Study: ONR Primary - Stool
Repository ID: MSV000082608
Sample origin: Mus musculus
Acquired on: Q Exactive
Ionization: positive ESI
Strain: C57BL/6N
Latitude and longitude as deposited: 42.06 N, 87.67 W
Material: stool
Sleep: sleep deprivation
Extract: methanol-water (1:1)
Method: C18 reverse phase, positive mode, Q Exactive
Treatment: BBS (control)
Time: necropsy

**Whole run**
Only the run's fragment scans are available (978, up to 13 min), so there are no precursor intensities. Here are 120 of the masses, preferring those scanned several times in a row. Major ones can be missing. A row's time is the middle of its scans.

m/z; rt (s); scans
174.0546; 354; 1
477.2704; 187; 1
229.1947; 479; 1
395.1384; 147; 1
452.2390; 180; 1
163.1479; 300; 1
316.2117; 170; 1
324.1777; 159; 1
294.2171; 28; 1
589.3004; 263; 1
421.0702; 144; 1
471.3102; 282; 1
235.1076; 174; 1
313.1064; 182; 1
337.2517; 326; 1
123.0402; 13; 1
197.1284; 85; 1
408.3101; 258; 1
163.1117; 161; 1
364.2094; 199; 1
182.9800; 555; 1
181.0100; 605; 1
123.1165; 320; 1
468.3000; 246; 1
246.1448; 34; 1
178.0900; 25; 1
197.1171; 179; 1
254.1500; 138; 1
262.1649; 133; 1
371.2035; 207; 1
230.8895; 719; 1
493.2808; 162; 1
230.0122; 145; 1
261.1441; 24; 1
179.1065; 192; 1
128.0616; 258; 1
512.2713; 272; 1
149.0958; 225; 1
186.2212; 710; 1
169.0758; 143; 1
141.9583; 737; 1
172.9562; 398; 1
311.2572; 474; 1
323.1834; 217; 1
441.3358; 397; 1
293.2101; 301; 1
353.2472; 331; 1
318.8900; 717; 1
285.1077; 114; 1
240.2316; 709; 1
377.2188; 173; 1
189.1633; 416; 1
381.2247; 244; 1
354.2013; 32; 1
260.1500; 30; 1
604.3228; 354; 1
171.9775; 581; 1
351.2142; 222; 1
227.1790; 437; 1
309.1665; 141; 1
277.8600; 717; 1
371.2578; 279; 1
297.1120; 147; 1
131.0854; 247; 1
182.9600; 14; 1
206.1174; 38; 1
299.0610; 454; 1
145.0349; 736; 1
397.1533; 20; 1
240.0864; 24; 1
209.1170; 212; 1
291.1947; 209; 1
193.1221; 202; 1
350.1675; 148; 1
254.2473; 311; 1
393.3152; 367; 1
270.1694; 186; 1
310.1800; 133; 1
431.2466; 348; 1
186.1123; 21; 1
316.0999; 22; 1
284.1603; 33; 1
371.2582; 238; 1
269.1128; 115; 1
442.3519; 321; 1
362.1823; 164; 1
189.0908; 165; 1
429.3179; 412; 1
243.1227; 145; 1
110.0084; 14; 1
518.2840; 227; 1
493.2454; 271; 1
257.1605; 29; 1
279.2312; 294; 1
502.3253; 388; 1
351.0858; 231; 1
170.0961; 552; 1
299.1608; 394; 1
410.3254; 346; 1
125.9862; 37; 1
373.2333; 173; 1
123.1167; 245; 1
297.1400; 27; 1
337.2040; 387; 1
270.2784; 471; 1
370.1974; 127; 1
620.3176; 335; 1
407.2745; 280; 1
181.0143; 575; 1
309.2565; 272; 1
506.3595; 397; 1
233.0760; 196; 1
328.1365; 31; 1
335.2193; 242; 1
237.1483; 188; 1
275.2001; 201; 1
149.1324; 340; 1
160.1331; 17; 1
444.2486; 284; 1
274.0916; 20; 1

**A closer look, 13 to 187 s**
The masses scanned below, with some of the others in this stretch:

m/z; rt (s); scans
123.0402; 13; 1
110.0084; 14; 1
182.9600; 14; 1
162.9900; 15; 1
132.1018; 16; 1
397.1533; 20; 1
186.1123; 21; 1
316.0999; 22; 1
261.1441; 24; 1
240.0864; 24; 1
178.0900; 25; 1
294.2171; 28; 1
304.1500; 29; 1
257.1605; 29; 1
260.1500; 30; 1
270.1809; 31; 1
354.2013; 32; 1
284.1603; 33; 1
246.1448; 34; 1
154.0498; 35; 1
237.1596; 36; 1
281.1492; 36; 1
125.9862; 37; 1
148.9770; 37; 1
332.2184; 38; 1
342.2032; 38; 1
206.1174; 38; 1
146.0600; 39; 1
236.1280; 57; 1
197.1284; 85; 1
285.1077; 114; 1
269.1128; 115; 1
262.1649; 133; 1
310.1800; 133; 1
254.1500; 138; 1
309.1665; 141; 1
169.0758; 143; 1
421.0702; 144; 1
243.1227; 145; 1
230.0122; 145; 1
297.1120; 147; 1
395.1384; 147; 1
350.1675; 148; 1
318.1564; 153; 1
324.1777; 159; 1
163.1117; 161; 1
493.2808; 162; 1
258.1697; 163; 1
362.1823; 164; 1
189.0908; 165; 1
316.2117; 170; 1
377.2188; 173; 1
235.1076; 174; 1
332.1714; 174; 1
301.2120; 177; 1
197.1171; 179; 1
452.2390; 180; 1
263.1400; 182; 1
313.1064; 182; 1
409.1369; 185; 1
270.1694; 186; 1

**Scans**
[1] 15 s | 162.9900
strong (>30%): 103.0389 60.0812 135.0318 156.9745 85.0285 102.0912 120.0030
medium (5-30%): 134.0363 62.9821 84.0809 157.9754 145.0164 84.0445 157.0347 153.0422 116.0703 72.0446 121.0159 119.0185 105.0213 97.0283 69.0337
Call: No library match. Formula: undetermined.

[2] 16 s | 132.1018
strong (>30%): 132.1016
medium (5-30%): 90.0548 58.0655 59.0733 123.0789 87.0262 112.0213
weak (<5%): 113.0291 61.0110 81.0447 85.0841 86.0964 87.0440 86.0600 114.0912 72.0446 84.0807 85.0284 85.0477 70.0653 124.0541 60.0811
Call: Ion formula C6H14NO2+; adduct and structure open.
Assigned peaks:
  132.1016 = C6H14NO2+ precursor
  114.0912 = C6H12NO+ (loss of H2O)
  90.0548 = C3H8NO2+ (loss of C3H6)
  87.0440 = C4H7O2+ (loss of C2H7N)
  86.0964 = C5H12N+ (loss of CH2O2)
  86.0600 = C4H8NO+ (loss of C2H6O)
  84.0807 = C5H10N+ (loss of CH4O2)
  72.0446 = C3H6NO+ (loss of C3H8O)
  70.0653 = C4H8N+ (loss of C2H6O2)
  60.0811 = C3H10N+ (loss of C3H4O2)
  58.0655 = C3H8N+ (loss of C3H6O2)

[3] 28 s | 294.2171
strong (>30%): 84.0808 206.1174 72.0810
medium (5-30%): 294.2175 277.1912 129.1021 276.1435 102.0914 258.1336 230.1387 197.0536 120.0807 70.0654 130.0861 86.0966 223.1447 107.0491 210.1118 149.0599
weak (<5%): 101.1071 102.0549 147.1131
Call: Ion formula C16H28N3O2+; adduct and structure open.
Assigned peaks:
  294.2175 = C16H28N3O2+ precursor
  277.1912 = C16H25N2O2+ (loss of NH3)
  223.1447 = C12H19N2O2+ (loss of C4H9N)
  206.1174 = C12H16NO2+ (loss of C4H12N2)
  149.0599 = C9H9O2+
  147.1131 = C6H15N2O2+
  130.0861 = C6H12NO2+
  129.1021 = C6H13N2O+
  120.0807 = C8H10N+
  107.0491 = C7H7O+
  102.0914 = C5H12NO+
  102.0549 = C4H8NO2+
  101.1071 = C5H13N2+
  86.0966 = C5H12N+
  84.0808 = C5H10N+
  72.0810 = C4H10N+
  70.0654 = C4H8N+

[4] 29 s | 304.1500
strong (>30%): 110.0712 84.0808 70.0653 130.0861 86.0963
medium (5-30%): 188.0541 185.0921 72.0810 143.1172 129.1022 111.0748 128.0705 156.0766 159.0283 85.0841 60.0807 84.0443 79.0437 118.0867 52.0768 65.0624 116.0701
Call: Likely formula C12H21N3O6 ([M+H]+, ion C12H22N3O6+).
Assigned peaks:
  185.0921 = C8H13N2O3+
  159.0283 = C6H7O5+
  156.0766 = C6H10N3O2+
  143.1172 = C7H15N2O+
  130.0861 = C6H12NO2+
  129.1022 = C6H13N2O+
  128.0705 = C6H10NO2+
  118.0867 = C5H12NO2+
  116.0701 = C5H10NO2+
  110.0712 = C5H8N3+
  86.0963 = C5H12N+
  84.0808 = C5H10N+
  84.0443 = C4H6NO+
  72.0810 = C4H10N+
  70.0653 = C4H8N+
  60.0807 = C3H10N+

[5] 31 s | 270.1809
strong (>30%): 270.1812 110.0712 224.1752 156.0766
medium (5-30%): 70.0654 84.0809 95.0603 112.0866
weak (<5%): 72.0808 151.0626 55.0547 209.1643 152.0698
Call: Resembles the [M+H]+ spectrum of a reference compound (CCCCCCCCC(=O)NC(Cc1c[nH]cn1)C(=O)O, m/z 296.1969); the precursor differs by -C2H2. So [M+H]+ of C13H23N3O3. Reads as C2H2 fewer. Treat the relationship as a lead only.
Assigned peaks:
  270.1812 = C13H24N3O3+ precursor
  224.1752 = C12H22N3O+ (loss of CH2O2)
  209.1643 = C12H21N2O+ (loss of CH3NO2)
  156.0766 = C6H10N3O2+
  112.0866 = C5H10N3+
  110.0712 = C5H8N3+
  95.0603 = C5H7N2+
  84.0809 = C5H10N+
  72.0808 = C4H10N+
  70.0654 = C4H8N+
  55.0547 = C4H7+

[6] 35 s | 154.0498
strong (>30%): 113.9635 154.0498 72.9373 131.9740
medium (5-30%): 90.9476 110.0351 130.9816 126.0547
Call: Reads as inorganic or metal-containing ion.

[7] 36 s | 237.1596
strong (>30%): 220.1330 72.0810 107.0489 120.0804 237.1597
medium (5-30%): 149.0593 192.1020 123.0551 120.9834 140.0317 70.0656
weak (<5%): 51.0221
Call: [M+H]+ of C13H20N2O2; best candidate, uncertain: N-(4-aminobutyl)-3-(4-hydroxyphenyl)propanimidic acid, NCCCCNC(=O)CCc1ccc(O)cc1.
Ranked candidates for C13H20N2O2 [M+H]+:
  N-(4-aminobutyl)-3-(4-hydroxyphenyl)propanimidic acid, NCCCCNC(=O)CCc1ccc(O)cc1 0.62
  N-(4-aminobutyl)-3-(2-hydroxyphenyl)propanamide, NCCCCNC(=O)CCc1ccccc1O 0.04
  something else 0.34
Assigned peaks:
  237.1597 = C13H21N2O2+ precursor
  220.1330 = C13H18NO2+ (loss of NH3)
  192.1020 = C11H14NO2+ (loss of C2H7N)
  149.0593 = C9H9O2+ (loss of C4H12N2)
  123.0551 = C6H7N2O+
  120.0804 = C8H10N+
  107.0489 = C7H7O+
  72.0810 = C4H10N+
  70.0656 = C4H8N+
  51.0221 = C4H3+

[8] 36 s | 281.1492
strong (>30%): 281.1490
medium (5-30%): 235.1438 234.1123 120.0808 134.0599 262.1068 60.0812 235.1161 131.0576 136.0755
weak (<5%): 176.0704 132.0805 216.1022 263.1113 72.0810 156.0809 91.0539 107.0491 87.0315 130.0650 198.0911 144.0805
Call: [M+H]+ of C14H20N2O4; a weak lead is Val-Tyr, CC(C)C(N)C(=O)NC(Cc1ccc(O)cc1)C(=O)O or something close to it. Likely class: Carboxylic acids and derivatives. This scan alone may not settle the call.
Ranked candidates:
  Val-Tyr, CC(C)C(N)C(=O)NC(Cc1ccc(O)cc1)C(=O)O as [M+H]+ 0.22
  NCCCC(NC(Cc1ccccc1)C(=O)O)C(=O)O as [M+H]+ 0.09
  CCCNCC(=O)NC(Cc1ccc(O)cc1)C(=O)O as [M+H]+ 0.07
  Tyrosyl-Valine, CC(C)C(NC(=O)C(N)Cc1ccc(O)cc1)C(=O)O as [M+H]+ 0.05
  C[N+](C)(C)CC(=O)NC(Cc1ccc(O)cc1)C(=O)O as [M]+ 0.04
  something else 0.53
Assigned peaks:
  281.1490 = C14H21N2O4+ precursor
  235.1438 = C13H19N2O2+ (loss of CH2O2)
  234.1123 = C13H16NO3+ (loss of CH5NO)
  216.1022 = C13H14NO2+
  198.0911 = C13H12NO+
  176.0704 = C10H10NO2+
  156.0809 = C11H10N+
  144.0805 = C10H10N+
  136.0755 = C8H10NO+
  134.0599 = C8H8NO+
  132.0805 = C9H10N+
  130.0650 = C9H8N+
  120.0808 = C8H10N+
  107.0491 = C7H7O+
  91.0539 = C7H7+
  72.0810 = C4H10N+
  60.0812 = C3H10N+

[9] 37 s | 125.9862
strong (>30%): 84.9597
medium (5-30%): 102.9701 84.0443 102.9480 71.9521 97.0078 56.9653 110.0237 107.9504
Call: Reads as calcium adduct ion (CaC3H4NO2+).

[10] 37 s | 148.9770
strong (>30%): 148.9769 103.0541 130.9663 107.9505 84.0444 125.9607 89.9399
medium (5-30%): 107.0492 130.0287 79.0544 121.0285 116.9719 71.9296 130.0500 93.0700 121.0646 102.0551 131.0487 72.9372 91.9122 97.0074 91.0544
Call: Reads as iron adduct ion (FeC2H7NO3+).

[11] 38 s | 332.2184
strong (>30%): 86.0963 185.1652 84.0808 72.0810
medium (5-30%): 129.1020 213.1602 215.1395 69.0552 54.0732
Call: Likely formula C15H29N3O5 ([M+H]+, ion C15H30N3O5+).
Ranked candidates for C15H29N3O5 [M+H]+:
  Leu-Val-Thr, CC(C)CC(N)C(=O)NC(C(=O)NC(C(=O)O)C(C)O)C(C)C 0.09
  Ile-Val-Thr, CCC(C)C(N)C(=O)NC(C(=O)NC(C(=O)O)C(C)O)C(C)C 0.03
  something else 0.88
Assigned peaks:
  215.1395 = C10H19N2O3+
  213.1602 = C11H21N2O2+
  185.1652 = C10H21N2O+
  129.1020 = C6H13N2O+
  86.0963 = C5H12N+
  84.0808 = C5H10N+
  72.0810 = C4H10N+

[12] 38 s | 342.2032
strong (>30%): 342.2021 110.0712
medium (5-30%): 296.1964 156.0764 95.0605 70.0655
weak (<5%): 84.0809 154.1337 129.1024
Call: Likely formula C16H27N3O5 ([M+H]+, ion C16H28N3O5+). Likely class: Carboxylic acids and derivatives.
Ranked candidates for C16H27N3O5 [M+H]+:
  O=C(CC(O)CCCCCCCO)NC(Cc1cnc[nH]1)C(=O)O (in silico) 0.16
  something else 0.84
Assigned peaks:
  342.2021 = C16H28N3O5+ precursor
  296.1964 = C15H26N3O3+ (loss of CH2O2)
  156.0764 = C6H10N3O2+
  154.1337 = C8H16N3+
  129.1024 = C6H13N2O+
  110.0712 = C5H8N3+
  95.0605 = C5H7N2+
  84.0809 = C5H10N+
  70.0655 = C4H8N+

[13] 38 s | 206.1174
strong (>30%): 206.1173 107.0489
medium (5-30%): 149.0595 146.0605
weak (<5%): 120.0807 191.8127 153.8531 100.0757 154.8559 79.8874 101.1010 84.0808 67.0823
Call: Likely formula C12H15NO2 ([M+H]+, ion C12H16NO2+).
Ranked candidates for C12H15NO2 [M+H]+:
  N-cyclopropyl-3-(4-hydroxyphenyl)propanamide, O=C(CCc1ccc(O)cc1)NC1CC1 0.48
  something else 0.52
Assigned peaks:
  206.1173 = C12H16NO2+ precursor
  149.0595 = C9H9O2+ (loss of C3H7N)
  146.0605 = C9H8NO+ (loss of C3H8O)
  120.0807 = C8H10N+ (loss of C4H6O2)
  107.0489 = C7H7O+ (loss of C5H9NO)
  100.0757 = C5H10NO+
  84.0808 = C5H10N+

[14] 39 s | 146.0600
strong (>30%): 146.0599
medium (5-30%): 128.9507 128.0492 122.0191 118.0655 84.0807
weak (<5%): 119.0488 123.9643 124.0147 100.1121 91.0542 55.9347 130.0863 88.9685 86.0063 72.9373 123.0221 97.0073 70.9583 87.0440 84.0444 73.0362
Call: Ion formula C9H8NO+; adduct and structure open.

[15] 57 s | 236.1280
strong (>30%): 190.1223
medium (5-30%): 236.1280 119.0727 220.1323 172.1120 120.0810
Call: Likely formula C13H17NO3 ([M+H]+, ion C13H18NO3+). Likely class: Carboxylic acids and derivatives.
Ranked candidates for C13H17NO3 [M+H]+:
  CC(=O)C(C)NC(Cc1ccccc1)C(=O)O (in silico) 0.19
  something else 0.81
Assigned peaks:
  236.1280 = C13H18NO3+ precursor
  190.1223 = C12H16NO+ (loss of CH2O2)
  172.1120 = C12H14N+ (loss of CH2O2 + H2O)
  120.0810 = C8H10N+
  119.0727 = C8H9N+•

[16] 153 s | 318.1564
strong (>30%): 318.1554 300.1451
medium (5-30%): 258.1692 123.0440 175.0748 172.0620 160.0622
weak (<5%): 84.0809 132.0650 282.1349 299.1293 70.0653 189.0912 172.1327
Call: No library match. Formula: undetermined. Mass differences fit H2O to 300.1451. By mass alone: 132.0650 C5H10NO3+, 123.0440 C7H7O2+, 84.0809 C5H10N+, 70.0653 C4H8N+.

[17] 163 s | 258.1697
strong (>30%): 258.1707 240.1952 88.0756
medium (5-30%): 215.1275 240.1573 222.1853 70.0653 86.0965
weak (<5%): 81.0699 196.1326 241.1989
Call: Ion formula C13H24NO4+; adduct and structure open.
Assigned peaks:
  258.1707 = C13H24NO4+ precursor
  215.1275 = C11H19O4+ (loss of C2H5N)
  196.1326 = C11H18NO2+ (loss of C2H6O2)
  88.0756 = C4H10NO+
  86.0965 = C5H12N+
  81.0699 = C6H9+
  70.0653 = C4H8N+

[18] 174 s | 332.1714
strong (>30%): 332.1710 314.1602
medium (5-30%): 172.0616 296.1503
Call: C16H22N5O3+ fits the precursor's mass; [M+H]+ of C16H21N5O3. Structure not assigned.
Assigned peaks:
  332.1710 = C16H22N5O3+ precursor
  314.1602 = C16H20N5O2+ (loss of H2O)
  296.1503 = C16H18N5O+ (loss of 2 H2O)
  172.0616 = C8H6N5+

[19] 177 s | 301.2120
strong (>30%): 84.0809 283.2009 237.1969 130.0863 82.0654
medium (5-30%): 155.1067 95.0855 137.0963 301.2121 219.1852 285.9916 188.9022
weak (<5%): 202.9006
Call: Likely formula C15H28N2O4 ([M+H]+, ion C15H29N2O4+). Likely class: Carboxylic acids and derivatives.
Assigned peaks:
  301.2121 = C15H29N2O4+ precursor
  283.2009 = C15H27N2O3+ (loss of H2O)
  237.1969 = C14H25N2O+ (loss of CH2O2 + H2O)
  219.1852 = C14H23N2+
  155.1067 = C9H15O2+
  137.0963 = C9H13O+
  130.0863 = C6H12NO2+
  95.0855 = C7H11+
  84.0809 = C5H10N+
  82.0654 = C5H8N+

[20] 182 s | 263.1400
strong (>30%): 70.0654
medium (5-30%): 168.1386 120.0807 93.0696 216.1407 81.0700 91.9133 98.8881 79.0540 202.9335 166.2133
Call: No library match. Formula: undetermined. By mass alone: 168.1386 C10H18NO+, 120.0807 C8H10N+, 93.0696 C7H9+, 81.0700 C6H9+, 79.0540 C6H7+, 70.0654 C4H8N+.

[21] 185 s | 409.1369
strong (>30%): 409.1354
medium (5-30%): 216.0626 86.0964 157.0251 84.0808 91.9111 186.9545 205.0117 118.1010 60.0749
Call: Best ion formula, uncertain: C20H22N2NaO6+. This ion alone may not settle the call.
Assigned peaks:
  409.1354 = C20H22N2NaO6+ precursor
  216.0626 = C10H11NNaO3+
  86.0964 = C5H12N+
  84.0808 = C5H10N+

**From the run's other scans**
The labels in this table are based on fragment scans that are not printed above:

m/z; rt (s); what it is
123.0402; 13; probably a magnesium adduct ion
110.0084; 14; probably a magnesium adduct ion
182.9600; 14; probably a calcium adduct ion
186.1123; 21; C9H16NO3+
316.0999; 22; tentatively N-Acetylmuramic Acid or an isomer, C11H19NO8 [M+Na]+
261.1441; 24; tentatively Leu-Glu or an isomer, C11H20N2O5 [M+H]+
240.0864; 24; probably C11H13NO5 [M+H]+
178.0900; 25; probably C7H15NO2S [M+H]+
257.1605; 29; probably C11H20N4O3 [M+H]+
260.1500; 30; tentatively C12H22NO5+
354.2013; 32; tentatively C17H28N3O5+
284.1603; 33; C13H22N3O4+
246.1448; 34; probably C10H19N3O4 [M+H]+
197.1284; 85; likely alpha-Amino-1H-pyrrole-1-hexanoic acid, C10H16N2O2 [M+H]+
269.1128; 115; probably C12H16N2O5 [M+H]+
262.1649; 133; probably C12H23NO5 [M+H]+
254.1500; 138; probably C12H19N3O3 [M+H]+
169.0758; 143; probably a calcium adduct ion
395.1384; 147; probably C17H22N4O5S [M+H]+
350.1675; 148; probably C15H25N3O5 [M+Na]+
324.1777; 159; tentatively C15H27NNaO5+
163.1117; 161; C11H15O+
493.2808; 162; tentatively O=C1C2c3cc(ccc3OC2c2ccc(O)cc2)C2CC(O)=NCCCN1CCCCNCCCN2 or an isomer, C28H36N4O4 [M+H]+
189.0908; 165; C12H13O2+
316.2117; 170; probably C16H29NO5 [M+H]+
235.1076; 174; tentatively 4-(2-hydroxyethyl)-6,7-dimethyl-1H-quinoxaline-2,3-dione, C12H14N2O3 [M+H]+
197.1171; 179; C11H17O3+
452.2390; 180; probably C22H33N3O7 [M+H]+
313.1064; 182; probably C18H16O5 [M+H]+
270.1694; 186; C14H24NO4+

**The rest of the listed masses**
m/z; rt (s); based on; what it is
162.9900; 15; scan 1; unknown
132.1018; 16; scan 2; C6H14NO2+
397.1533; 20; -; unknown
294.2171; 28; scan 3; C16H28N3O2+
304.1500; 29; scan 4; probably C12H21N3O6 [M+H]+
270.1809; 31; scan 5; probably C13H23N3O3 [M+H]+
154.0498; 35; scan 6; probably an inorganic or metal-containing ion
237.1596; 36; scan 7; tentatively N-(4-aminobutyl)-3-(4-hydroxyphenyl)propanimidic acid, C13H20N2O2 [M+H]+
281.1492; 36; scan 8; tentatively Val-Tyr or an isomer, C14H20N2O4 [M+H]+
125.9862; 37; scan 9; probably a calcium adduct ion
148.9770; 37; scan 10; probably an iron adduct ion
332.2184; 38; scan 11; probably C15H29N3O5 [M+H]+
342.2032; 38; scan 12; probably C16H27N3O5 [M+H]+
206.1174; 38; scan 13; probably C12H15NO2 [M+H]+
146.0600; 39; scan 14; probably C9H8NO+
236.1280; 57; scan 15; probably C13H17NO3 [M+H]+
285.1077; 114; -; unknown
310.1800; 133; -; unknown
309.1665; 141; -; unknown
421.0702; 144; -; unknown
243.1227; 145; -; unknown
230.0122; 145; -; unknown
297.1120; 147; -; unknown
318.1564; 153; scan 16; unknown
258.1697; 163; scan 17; C13H24NO4+
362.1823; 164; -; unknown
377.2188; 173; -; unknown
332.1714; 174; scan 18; probably C16H21N5O3 [M+H]+
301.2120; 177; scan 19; probably C15H28N2O4 [M+H]+
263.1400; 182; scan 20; unknown
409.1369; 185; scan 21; tentatively C20H22N2NaO6+